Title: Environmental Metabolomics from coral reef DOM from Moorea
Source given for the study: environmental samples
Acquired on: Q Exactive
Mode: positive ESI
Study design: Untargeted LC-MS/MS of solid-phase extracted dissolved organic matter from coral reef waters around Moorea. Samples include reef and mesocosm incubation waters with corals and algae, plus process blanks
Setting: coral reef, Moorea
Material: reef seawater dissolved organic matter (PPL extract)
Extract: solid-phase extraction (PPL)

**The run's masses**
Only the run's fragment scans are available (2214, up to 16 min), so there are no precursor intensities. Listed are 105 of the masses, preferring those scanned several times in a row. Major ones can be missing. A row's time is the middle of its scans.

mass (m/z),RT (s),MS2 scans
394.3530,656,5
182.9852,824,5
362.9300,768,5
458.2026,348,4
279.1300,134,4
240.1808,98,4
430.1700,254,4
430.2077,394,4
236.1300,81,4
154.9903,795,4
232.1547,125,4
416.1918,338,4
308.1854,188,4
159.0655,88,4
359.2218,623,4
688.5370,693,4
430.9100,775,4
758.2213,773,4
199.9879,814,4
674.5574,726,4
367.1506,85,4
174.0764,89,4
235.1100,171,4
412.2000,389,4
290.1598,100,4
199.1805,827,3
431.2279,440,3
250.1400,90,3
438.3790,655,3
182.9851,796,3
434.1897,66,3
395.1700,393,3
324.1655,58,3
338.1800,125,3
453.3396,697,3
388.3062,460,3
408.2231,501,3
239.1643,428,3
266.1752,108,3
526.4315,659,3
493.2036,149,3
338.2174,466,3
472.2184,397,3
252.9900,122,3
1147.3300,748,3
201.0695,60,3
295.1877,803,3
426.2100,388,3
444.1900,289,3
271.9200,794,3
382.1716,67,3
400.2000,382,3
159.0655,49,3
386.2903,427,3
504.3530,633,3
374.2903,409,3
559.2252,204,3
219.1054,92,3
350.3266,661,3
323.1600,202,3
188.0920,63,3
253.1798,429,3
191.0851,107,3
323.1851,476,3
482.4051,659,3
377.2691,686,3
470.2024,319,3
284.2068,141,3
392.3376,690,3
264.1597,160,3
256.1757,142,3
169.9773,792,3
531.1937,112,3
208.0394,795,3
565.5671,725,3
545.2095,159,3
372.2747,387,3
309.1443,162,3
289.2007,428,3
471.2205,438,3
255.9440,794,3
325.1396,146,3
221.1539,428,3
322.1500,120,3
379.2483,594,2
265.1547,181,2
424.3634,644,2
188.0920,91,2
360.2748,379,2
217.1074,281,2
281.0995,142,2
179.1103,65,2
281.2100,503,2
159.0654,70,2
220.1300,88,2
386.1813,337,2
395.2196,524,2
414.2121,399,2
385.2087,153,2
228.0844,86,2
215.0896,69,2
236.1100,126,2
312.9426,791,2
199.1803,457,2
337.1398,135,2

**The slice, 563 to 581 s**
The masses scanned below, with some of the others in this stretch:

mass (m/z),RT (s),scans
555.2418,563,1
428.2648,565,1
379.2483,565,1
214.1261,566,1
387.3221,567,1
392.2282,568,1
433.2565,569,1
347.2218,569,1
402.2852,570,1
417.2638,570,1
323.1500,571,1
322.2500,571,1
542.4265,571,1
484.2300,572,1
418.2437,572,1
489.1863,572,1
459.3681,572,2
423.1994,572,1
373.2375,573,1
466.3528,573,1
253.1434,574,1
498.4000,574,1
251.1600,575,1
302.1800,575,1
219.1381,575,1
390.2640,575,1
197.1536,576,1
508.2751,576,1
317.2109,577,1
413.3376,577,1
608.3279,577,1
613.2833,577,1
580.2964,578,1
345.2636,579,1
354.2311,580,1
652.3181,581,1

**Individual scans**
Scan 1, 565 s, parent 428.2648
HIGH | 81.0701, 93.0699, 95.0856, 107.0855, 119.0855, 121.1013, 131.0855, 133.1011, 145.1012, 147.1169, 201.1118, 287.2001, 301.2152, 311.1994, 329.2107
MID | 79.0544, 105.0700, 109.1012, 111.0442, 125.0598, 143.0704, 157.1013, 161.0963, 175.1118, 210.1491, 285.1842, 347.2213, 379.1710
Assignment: Ion formula C22H38NO7+; adduct and structure open. Estimated probability 0.99.
Peaks: 79.0544 C6H7+ | 81.0701 C6H9+ | 93.0699 C7H9+ | 95.0856 C7H11+ | 105.0700 C8H9+ | 107.0855 C8H11+ | 109.1012 C8H13+ | 111.0442 C6H7O2+ | 119.0855 C9H11+ | 121.1013 C9H13+ | 125.0598 C7H9O2+ | 131.0855 C10H11+ | 133.1011 C10H13+ | 143.0704 C7H11O3+ | 145.1012 C11H13+ | 147.1169 C11H15+ | 157.1013 C12H13+ | 161.0963 C11H13O+ | 175.1118 C12H15O+ | 201.1118 C10H17O4+ | 210.1491 C12H20NO2+ | 285.1842 C19H25O2+ | 287.2001 C19H27O2+ | 329.2107 C21H29O3+ | 347.2213 C21H31O4+

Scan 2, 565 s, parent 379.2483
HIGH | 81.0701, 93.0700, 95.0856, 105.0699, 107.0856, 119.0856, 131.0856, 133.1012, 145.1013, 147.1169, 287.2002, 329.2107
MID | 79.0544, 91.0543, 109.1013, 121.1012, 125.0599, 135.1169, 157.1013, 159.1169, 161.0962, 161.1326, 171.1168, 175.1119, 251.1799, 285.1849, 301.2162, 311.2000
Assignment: Ion C22H35O5+, likely [M+H]+ of C22H34O5; structure open. Estimated probability 0.98.
Peaks: 79.0544 C6H7+ | 81.0701 C6H9+ | 91.0543 C7H7+ | 93.0700 C7H9+ | 95.0856 C7H11+ | 105.0699 C8H9+ | 107.0856 C8H11+ | 109.1013 C8H13+ | 119.0856 C9H11+ | 121.1012 C9H13+ | 125.0599 C7H9O2+ | 131.0856 C10H11+ | 133.1012 C10H13+ | 135.1169 C10H15+ | 145.1013 C11H13+ | 147.1169 C11H15+ | 157.1013 C12H13+ | 159.1169 C12H15+ | 161.0962 C11H13O+ | 161.1326 C12H17+ | 171.1168 C13H15+ | 175.1119 C12H15O+ | 251.1799 C19H23+ | 285.1849 C19H25O2+ | 287.2002 C19H27O2+ | 301.2162 C20H29O2+ | 311.2000 C21H27O2+ | 329.2107 C21H29O3+

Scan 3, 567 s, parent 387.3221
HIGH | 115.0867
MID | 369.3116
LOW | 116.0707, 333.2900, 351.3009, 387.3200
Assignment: Ion formula C21H43N2O4+; adduct and structure open. Estimated probability 1.00.
Peaks: 115.0867 C5H11N2O+ | 116.0707 C5H10NO2+ | 351.3009 C21H39N2O2+ | 369.3116 C21H41N2O3+ | 387.3200 C21H43N2O4+ precursor

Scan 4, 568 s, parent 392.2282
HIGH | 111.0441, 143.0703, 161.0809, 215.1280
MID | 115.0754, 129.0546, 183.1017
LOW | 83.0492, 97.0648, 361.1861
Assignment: Ion C18H34NO8+, likely [M+NH4]+ of C18H30O8; structure open. Estimated probability 1.00.
Ranked candidates for C18H30O8 [M+NH4]+: COC(=O)CCCCC(=O)OCCCCOC(=O)CCCCC(=O)OC, p=0.27 | none of these, p=0.73
Peaks: 83.0492 C5H7O+ | 97.0648 C6H9O+ | 111.0441 C6H7O2+ | 115.0754 C6H11O2+ | 129.0546 C6H9O3+ | 143.0703 C7H11O3+ | 161.0809 C7H13O4+ | 183.1017 C10H15O3+ | 215.1280 C11H19O4+ | 361.1861 C17H29O8+

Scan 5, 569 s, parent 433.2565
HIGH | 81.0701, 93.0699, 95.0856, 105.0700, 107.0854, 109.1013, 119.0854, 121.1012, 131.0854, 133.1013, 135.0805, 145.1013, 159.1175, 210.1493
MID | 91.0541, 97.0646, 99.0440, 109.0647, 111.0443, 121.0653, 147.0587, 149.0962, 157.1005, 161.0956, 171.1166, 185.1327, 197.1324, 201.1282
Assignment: Small ions: 171.1166 C13H15+, 149.0962 C10H13O+, 145.1013 C11H13+, 135.0805 C9H11O+, 133.1013 C10H13+, 131.0854 C10H11+, 121.1012 C9H13+, 121.0653 C8H9O+, 119.0854 C9H11+, 111.0443 C6H7O2+, 109.1013 C8H13+, 109.0647 C7H9O+, 107.0854 C8H11+, 105.0700 C8H9+, 99.0440 C5H7O2+, 97.0646 C6H9O+, 95.0856 C7H11+, 93.0699 C7H9+, 91.0541 C7H7+, 81.0701 C6H9+. Often a marker: 91.0541 (benzyl or tropylium); isomers are possible. No formula scored well. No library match.

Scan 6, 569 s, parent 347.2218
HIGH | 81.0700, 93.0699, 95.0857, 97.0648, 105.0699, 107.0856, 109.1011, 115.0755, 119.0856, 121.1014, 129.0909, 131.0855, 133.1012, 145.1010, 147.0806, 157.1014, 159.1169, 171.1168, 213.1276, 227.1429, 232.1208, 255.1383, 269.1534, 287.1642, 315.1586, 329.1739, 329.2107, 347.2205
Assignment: Ion C21H31O4+, likely [M+H]+ of C21H30O4; structure open. Estimated probability 0.83.
Ranked candidates for C21H30O4 [M+H]+: C=C1C(=O)C23CCC1CC2C12CCCC(C)(COC1OC)C2CC3O, p=0.16 | C=C1CC23CCC(C(=C)C)C(C)(CCC(=O)OC)C2CC1C(O)C3=O, p=0.06 | none of these, p=0.78
Peaks: 81.0700 C6H9+ | 93.0699 C7H9+ | 95.0857 C7H11+ | 97.0648 C6H9O+ | 105.0699 C8H9+ | 107.0856 C8H11+ | 109.1011 C8H13+ | 115.0755 C6H11O2+ | 119.0856 C9H11+ | 121.1014 C9H13+ | 129.0909 C7H13O2+ | 131.0855 C10H11+ | 133.1012 C10H13+ | 145.1010 C11H13+ | 147.0806 C10H11O+ | 157.1014 C12H13+ | 159.1169 C12H15+ | 171.1168 C13H15+ | 213.1276 C15H17O+ | 227.1429 C16H19O+ | 269.1534 C18H21O2+ | 287.1642 C18H23O3+ | 329.2107 C21H29O3+ | 347.2205 C21H31O4+ precursor

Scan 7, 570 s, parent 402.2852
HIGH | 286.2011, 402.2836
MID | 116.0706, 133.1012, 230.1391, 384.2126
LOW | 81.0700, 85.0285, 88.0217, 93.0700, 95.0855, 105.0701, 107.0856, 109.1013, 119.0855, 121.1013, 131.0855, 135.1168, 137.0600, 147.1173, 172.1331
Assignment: Tentative composition C21H40NO6+. Estimated probability 0.80.
Peaks: 81.0700 C6H9+ | 85.0285 C4H5O2+ | 93.0700 C7H9+ | 95.0855 C7H11+ | 105.0701 C8H9+ | 107.0856 C8H11+ | 116.0706 C5H10NO2+ | 119.0855 C9H11+ | 121.1013 C9H13+ | 133.1012 C10H13+ | 135.1168 C10H15+ | 172.1331 C9H18NO2+ | 230.1391 C11H20NO4+ | 286.2011 C15H28NO4+ | 402.2836 C21H40NO6+ precursor

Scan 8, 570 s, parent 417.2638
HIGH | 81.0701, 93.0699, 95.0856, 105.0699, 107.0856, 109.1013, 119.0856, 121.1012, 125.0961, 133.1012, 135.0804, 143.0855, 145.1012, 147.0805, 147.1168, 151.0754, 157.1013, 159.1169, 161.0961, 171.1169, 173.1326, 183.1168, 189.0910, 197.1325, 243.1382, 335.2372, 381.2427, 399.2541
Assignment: Ion formula C25H37O5+; adduct and structure open. Estimated probability 1.00.
Peaks: 81.0701 C6H9+ | 93.0699 C7H9+ | 95.0856 C7H11+ | 105.0699 C8H9+ | 107.0856 C8H11+ | 109.1013 C8H13+ | 119.0856 C9H11+ | 121.1012 C9H13+ | 125.0961 C8H13O+ | 133.1012 C10H13+ | 135.0804 C9H11O+ | 143.0855 C11H11+ | 145.1012 C11H13+ | 147.0805 C10H11O+ | 147.1168 C11H15+ | 151.0754 C9H11O2+ | 157.1013 C12H13+ | 159.1169 C12H15+ | 161.0961 C11H13O+ | 171.1169 C13H15+ | 173.1326 C13H17+ | 183.1168 C14H15+ | 189.0910 C12H13O2+ | 197.1325 C15H17+ | 243.1382 C16H19O2+ | 335.2372 C24H31O+ | 381.2427 C25H33O3+ | 399.2541 C25H35O4+

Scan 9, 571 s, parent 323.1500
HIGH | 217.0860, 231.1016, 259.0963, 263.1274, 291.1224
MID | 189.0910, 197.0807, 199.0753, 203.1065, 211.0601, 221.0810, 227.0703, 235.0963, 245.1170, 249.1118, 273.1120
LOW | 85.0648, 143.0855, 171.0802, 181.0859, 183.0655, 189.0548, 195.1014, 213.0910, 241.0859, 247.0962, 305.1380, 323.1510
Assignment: [M+H]+ of C17H22O6; a weak lead is COC(=O)CCC(C)=CCC1=C(C)C(=O)C(OC)=C(OC)C1=O or something close to it. Estimated probability 0.51.
Ranked candidates for C17H22O6 [M+H]+: COC(=O)CCC(C)=CCC1=C(C)C(=O)C(OC)=C(OC)C1=O, p=0.35 | COC(=O)C1CCC(C2=C(C)C(=O)C(OC)=C(OC)C2=O)CC1, p=0.03 | none of these, p=0.62
Peaks: 85.0648 C5H9O+ | 143.0855 C11H11+ | 171.0802 C12H11O+ | 181.0859 C10H13O3+ | 183.0655 C9H11O4+ | 189.0548 C11H9O3+ | 189.0910 C12H13O2+ | 195.1014 C11H15O3+ | 197.0807 C10H13O4+ | 203.1065 C13H15O2+ | 211.0601 C10H11O5+ | 213.0910 C14H13O2+ | 217.0860 C13H13O3+ | 221.0810 C12H13O4+ | 227.0703 C14H11O3+ | 231.1016 C14H15O3+ | 235.0963 C13H15O4+ | 241.0859 C15H13O3+ | 245.1170 C15H17O3+ | 247.0962 C14H15O4+ | 249.1118 C14H17O4+ | 259.0963 C15H15O4+ | 263.1274 C15H19O4+ | 273.1120 C16H17O4+ | 291.1224 C16H19O5+ | 305.1380 C17H21O5+ | 323.1510 C17H23O6+ precursor

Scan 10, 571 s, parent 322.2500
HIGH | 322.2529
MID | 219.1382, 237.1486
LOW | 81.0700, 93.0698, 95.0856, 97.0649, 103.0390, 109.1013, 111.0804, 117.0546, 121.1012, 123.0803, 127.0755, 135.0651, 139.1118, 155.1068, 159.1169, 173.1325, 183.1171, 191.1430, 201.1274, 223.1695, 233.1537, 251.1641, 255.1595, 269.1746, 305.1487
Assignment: Small ions: 173.1325 C13H17+, 159.1169 C12H15+, 155.1068 C9H15O2+, 139.1118 C9H15O+, 123.0803 C8H11O+, 121.1012 C9H13+, 117.0546 C5H9O3+, 109.1013 C8H13+, 95.0856 C7H11+, 93.0698 C7H9+, 81.0700 C6H9+. Candidate ion formulas, none certain: C16H37NO3P+, score 0.11. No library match.

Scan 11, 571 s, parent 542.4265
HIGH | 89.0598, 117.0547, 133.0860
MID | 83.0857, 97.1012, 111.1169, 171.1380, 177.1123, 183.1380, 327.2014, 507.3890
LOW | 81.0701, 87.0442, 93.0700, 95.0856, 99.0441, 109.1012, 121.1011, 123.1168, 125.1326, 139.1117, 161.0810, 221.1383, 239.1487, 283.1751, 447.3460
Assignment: Ion C27H60NO9+, likely [M+NH4]+ of C27H56O9; structure open. Estimated probability 0.96.
Peaks: 81.0701 C6H9+ | 83.0857 C6H11+ | 87.0442 C4H7O2+ | 89.0598 C4H9O2+ | 95.0856 C7H11+ | 97.1012 C7H13+ | 99.0441 C5H7O2+ | 109.1012 C8H13+ | 111.1169 C8H15+ | 117.0547 C5H9O3+ | 125.1326 C9H17+ | 133.0860 C6H13O3+ | 139.1117 C9H15O+ | 171.1380 C10H19O2+ | 177.1123 C8H17O4+ | 183.1380 C11H19O2+ | 239.1487 C10H23O6+ | 327.2014 C14H31O8+ | 507.3890 C27H55O8+

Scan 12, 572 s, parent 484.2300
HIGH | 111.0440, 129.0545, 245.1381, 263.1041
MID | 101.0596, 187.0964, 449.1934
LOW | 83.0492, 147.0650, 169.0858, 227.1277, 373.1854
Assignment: Precursor loses H2O + NH3 to 449.1934. Small ions: 147.0650 C6H11O4+, 129.0545 C6H9O3+, 111.0440 C6H7O2+, 101.0596 C5H9O2+, 83.0492 C5H7O+. Candidate ion formulas, none certain: C20H39NO10P+, score 0.17. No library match.

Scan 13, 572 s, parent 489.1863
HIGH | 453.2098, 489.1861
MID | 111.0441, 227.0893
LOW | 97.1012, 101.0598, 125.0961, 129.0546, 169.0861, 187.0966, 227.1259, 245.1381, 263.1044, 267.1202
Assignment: Ion C21H35ClNaO9+, likely [M+Na]+ of C21H35ClO9; structure open. Estimated probability 0.75.
Peaks: 97.1012 C7H13+ | 101.0598 C5H9O2+ | 111.0441 C6H7O2+ | 125.0961 C8H13O+ | 129.0546 C6H9O3+ | 187.0966 C9H15O4+ | 227.0893 C9H16NaO5+ | 227.1259 C10H20NaO4+ | 245.1381 C12H21O5+ | 267.1202 C12H20NaO5+ | 453.2098 C21H34NaO9+ | 489.1861 C21H35ClNaO9+ precursor

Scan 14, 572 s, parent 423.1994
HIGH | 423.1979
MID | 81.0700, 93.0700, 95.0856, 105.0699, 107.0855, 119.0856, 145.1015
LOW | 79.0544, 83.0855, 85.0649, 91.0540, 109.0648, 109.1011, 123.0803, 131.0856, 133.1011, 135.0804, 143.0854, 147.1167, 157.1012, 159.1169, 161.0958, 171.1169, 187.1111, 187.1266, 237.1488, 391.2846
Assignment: Ion C20H32NaO8+, likely [M+Na]+ of C20H32O8; structure open. This ion alone may not settle the call. Estimated probability 0.91.
Peaks: 79.0544 C6H7+ | 81.0700 C6H9+ | 83.0855 C6H11+ | 85.0649 C5H9O+ | 91.0540 C7H7+ | 93.0700 C7H9+ | 95.0856 C7H11+ | 105.0699 C8H9+ | 107.0855 C8H11+ | 109.0648 C7H9O+ | 109.1011 C8H13+ | 119.0856 C9H11+ | 123.0803 C8H11O+ | 131.0856 C10H11+ | 133.1011 C10H13+ | 135.0804 C9H11O+ | 143.0854 C11H11+ | 145.1015 C11H13+ | 147.1167 C11H15+ | 157.1012 C12H13+ | 159.1169 C12H15+ | 161.0958 C11H13O+ | 171.1169 C13H15+ | 187.1111 C13H15O+ | 237.1488 C14H21O3+ | 423.1979 C20H32NaO8+ precursor

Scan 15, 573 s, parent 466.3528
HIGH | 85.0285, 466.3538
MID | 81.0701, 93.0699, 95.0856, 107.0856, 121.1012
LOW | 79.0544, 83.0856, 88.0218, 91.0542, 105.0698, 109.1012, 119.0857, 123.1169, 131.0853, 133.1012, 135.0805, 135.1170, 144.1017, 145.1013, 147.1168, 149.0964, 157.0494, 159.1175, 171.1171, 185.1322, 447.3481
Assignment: CAR 20:3;O, C27H47NO5, [M+H]+; acylcarnitine by its class-specific fragments. The places of the oxygens and of any double bond are not determined.
Peaks: 79.0544 C6H7+ | 81.0701 C6H9+ | 83.0856 C6H11+ | 85.0285 C4H5O2+ | 91.0542 C7H7+ | 93.0699 C7H9+ | 95.0856 C7H11+ | 105.0698 C8H9+ | 107.0856 C8H11+ | 109.1012 C8H13+ | 119.0857 C9H11+ | 121.1012 C9H13+ | 123.1169 C9H15+ | 131.0853 C10H11+ | 133.1012 C10H13+ | 135.0805 C9H11O+ | 135.1170 C10H15+ | 144.1017 C7H14NO2+ | 145.1013 C11H13+ | 147.1168 C11H15+ | 149.0964 C10H13O+ | 157.0494 C7H9O4+ | 159.1175 C12H15+ | 171.1171 C13H15+ | 185.1322 C14H17+ | 466.3538 C27H48NO5+ precursor

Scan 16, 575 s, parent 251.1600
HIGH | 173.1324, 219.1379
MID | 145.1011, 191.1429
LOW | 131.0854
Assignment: No formula scored well. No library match.

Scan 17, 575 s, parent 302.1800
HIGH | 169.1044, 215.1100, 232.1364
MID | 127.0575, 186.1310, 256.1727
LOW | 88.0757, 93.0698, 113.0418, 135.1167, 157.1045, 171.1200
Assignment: Ion C15H28NO3S+, likely [M+H]+ of C15H27NO3S; structure open. Estimated probability 0.96. Likely class: Carboxylic acids and derivatives.
Peaks: 88.0757 C4H10NO+ | 127.0575 C7H11S+ | 135.1167 C10H15+ | 157.1045 C9H17S+ | 169.1044 C10H17S+ | 171.1200 C10H19S+ | 186.1310 C10H20NS+ | 215.1100 C11H19O2S+ | 232.1364 C11H22NO2S+ | 256.1727 C14H26NOS+

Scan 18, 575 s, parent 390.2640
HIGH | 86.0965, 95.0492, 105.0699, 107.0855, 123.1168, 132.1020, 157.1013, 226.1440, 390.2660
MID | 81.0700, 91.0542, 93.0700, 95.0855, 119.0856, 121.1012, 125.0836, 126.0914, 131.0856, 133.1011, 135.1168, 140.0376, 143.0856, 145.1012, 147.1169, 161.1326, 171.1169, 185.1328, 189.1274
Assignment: Ion formula C23H36NO4+; adduct and structure open. Estimated probability 0.91.
Peaks: 81.0700 C6H9+ | 86.0965 C5H12N+ | 91.0542 C7H7+ | 93.0700 C7H9+ | 95.0492 C6H7O+ | 95.0855 C7H11+ | 105.0699 C8H9+ | 107.0855 C8H11+ | 119.0856 C9H11+ | 121.1012 C9H13+ | 123.1168 C9H15+ | 126.0914 C7H12NO+ | 131.0856 C10H11+ | 132.1020 C6H14NO2+ | 133.1011 C10H13+ | 135.1168 C10H15+ | 143.0856 C11H11+ | 145.1012 C11H13+ | 147.1169 C11H15+ | 157.1013 C12H13+ | 161.1326 C12H17+ | 171.1169 C13H15+ | 185.1328 C14H17+ | 189.1274 C13H17O+ | 226.1440 C12H20NO3+ | 390.2660 C23H36NO4+ precursor

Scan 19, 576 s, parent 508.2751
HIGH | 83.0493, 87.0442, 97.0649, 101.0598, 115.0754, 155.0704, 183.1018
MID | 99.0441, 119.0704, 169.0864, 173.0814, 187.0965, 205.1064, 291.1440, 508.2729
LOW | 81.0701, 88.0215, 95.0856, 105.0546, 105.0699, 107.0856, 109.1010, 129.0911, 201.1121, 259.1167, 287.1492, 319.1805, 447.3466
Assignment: Tentative composition C23H42NO11+. Estimated probability 0.80.
Peaks: 81.0701 C6H9+ | 83.0493 C5H7O+ | 87.0442 C4H7O2+ | 95.0856 C7H11+ | 97.0649 C6H9O+ | 99.0441 C5H7O2+ | 101.0598 C5H9O2+ | 105.0546 C4H9O3+ | 105.0699 C8H9+ | 107.0856 C8H11+ | 109.1010 C8H13+ | 115.0754 C6H11O2+ | 119.0704 C5H11O3+ | 129.0911 C7H13O2+ | 155.0704 C8H11O3+ | 169.0864 C9H13O3+ | 173.0814 C8H13O4+ | 183.1018 C10H15O3+ | 187.0965 C9H15O4+ | 201.1121 C10H17O4+ | 205.1064 C9H17O5+ | 287.1492 C14H23O6+ | 291.1440 C13H23O7+ | 508.2729 C23H42NO11+ precursor

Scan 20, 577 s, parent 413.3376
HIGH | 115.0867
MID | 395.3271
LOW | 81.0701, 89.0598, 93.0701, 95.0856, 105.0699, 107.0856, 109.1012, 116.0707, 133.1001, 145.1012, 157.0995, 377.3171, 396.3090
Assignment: Ion C23H45N2O4+, likely [M+H]+ of C23H44N2O4; structure open. Estimated probability 0.97.
Peaks: 81.0701 C6H9+ | 93.0701 C7H9+ | 95.0856 C7H11+ | 107.0856 C8H11+ | 115.0867 C5H11N2O+ | 116.0707 C5H10NO2+ | 377.3171 C23H41N2O2+ | 395.3271 C23H43N2O3+

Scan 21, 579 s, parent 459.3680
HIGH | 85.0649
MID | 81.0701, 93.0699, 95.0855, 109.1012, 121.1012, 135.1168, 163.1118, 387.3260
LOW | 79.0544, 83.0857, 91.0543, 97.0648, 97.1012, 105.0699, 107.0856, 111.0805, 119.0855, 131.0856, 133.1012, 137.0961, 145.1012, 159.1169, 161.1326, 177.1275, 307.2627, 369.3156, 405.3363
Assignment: Ion C26H51O6+, likely [M+H]+ of C26H50O6; structure open. Estimated probability 0.72.
Peaks: 79.0544 C6H7+ | 81.0701 C6H9+ | 83.0857 C6H11+ | 85.0649 C5H9O+ | 91.0543 C7H7+ | 93.0699 C7H9+ | 95.0855 C7H11+ | 97.0648 C6H9O+ | 97.1012 C7H13+ | 105.0699 C8H9+ | 107.0856 C8H11+ | 109.1012 C8H13+ | 111.0805 C7H11O+ | 119.0855 C9H11+ | 121.1012 C9H13+ | 131.0856 C10H11+ | 133.1012 C10H13+ | 135.1168 C10H15+ | 137.0961 C9H13O+ | 145.1012 C11H13+ | 159.1169 C12H15+ | 161.1326 C12H17+ | 163.1118 C11H15O+ | 177.1275 C12H17O+ | 369.3156 C26H41O+ | 387.3260 C26H43O2+ | 405.3363 C26H45O3+

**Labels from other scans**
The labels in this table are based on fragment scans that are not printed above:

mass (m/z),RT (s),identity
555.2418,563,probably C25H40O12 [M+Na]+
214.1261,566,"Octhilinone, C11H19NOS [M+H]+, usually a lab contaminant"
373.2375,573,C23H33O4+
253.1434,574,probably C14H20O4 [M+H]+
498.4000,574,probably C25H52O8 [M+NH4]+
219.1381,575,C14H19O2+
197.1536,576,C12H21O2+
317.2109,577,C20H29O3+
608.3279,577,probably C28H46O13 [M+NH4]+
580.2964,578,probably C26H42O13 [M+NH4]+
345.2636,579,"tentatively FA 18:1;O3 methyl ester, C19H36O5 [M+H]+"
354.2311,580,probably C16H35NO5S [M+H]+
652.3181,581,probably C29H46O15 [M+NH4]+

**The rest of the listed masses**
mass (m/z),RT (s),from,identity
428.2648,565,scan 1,C22H38NO7+
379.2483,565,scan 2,probably C22H34O5 [M+H]+
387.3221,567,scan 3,C21H43N2O4+
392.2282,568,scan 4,probably C18H30O8 [M+NH4]+
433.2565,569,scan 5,unassigned
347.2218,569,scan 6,probably C21H30O4 [M+H]+
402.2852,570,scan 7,tentatively C21H40NO6+
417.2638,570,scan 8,C25H37O5+
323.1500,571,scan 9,"tentatively COC(=O)CCC(C)=CCC1=C(C)C(=O)C(OC)=C(OC)C1=O or an isomer, C17H22O6 [M+H]+"
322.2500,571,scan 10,unassigned
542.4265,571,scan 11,probably C27H56O9 [M+NH4]+
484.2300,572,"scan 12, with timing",probably [M+NH4]+ of the molecule that gives 489.1863 (C21H35ClO9)
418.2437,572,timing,probably [M+NH4]+ of the molecule that gives 423.1994 (C20H32O8)
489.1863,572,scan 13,probably C21H35ClO9 [M+Na]+
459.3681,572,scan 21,probably C26H50O6 [M+H]+
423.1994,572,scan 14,probably C20H32O8 [M+Na]+
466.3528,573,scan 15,"CAR 20:3;O, C27H47NO5 [M+H]+"
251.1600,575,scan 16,unassigned
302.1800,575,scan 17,probably C15H27NO3S [M+H]+
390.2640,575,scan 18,C23H36NO4+
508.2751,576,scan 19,tentatively C23H42NO11+
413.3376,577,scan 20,probably C23H44N2O4 [M+H]+
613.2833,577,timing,probably [M+Na]+ of the molecule that gives 608.3279 (C28H46O13)

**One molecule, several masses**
- At 572 s, 2 masses probably come from one molecule, C21H35ClO9: 489.1863 [M+Na]+ and 484.2300 [M+NH4]+.
- At 572 s, 2 masses probably come from one molecule, C20H32O8: 423.1994 [M+Na]+ and 418.2437 [M+NH4]+.
- At 577 s, 2 masses probably come from one molecule, C28H46O13: 608.3279 [M+NH4]+ and 613.2833 [M+Na]+.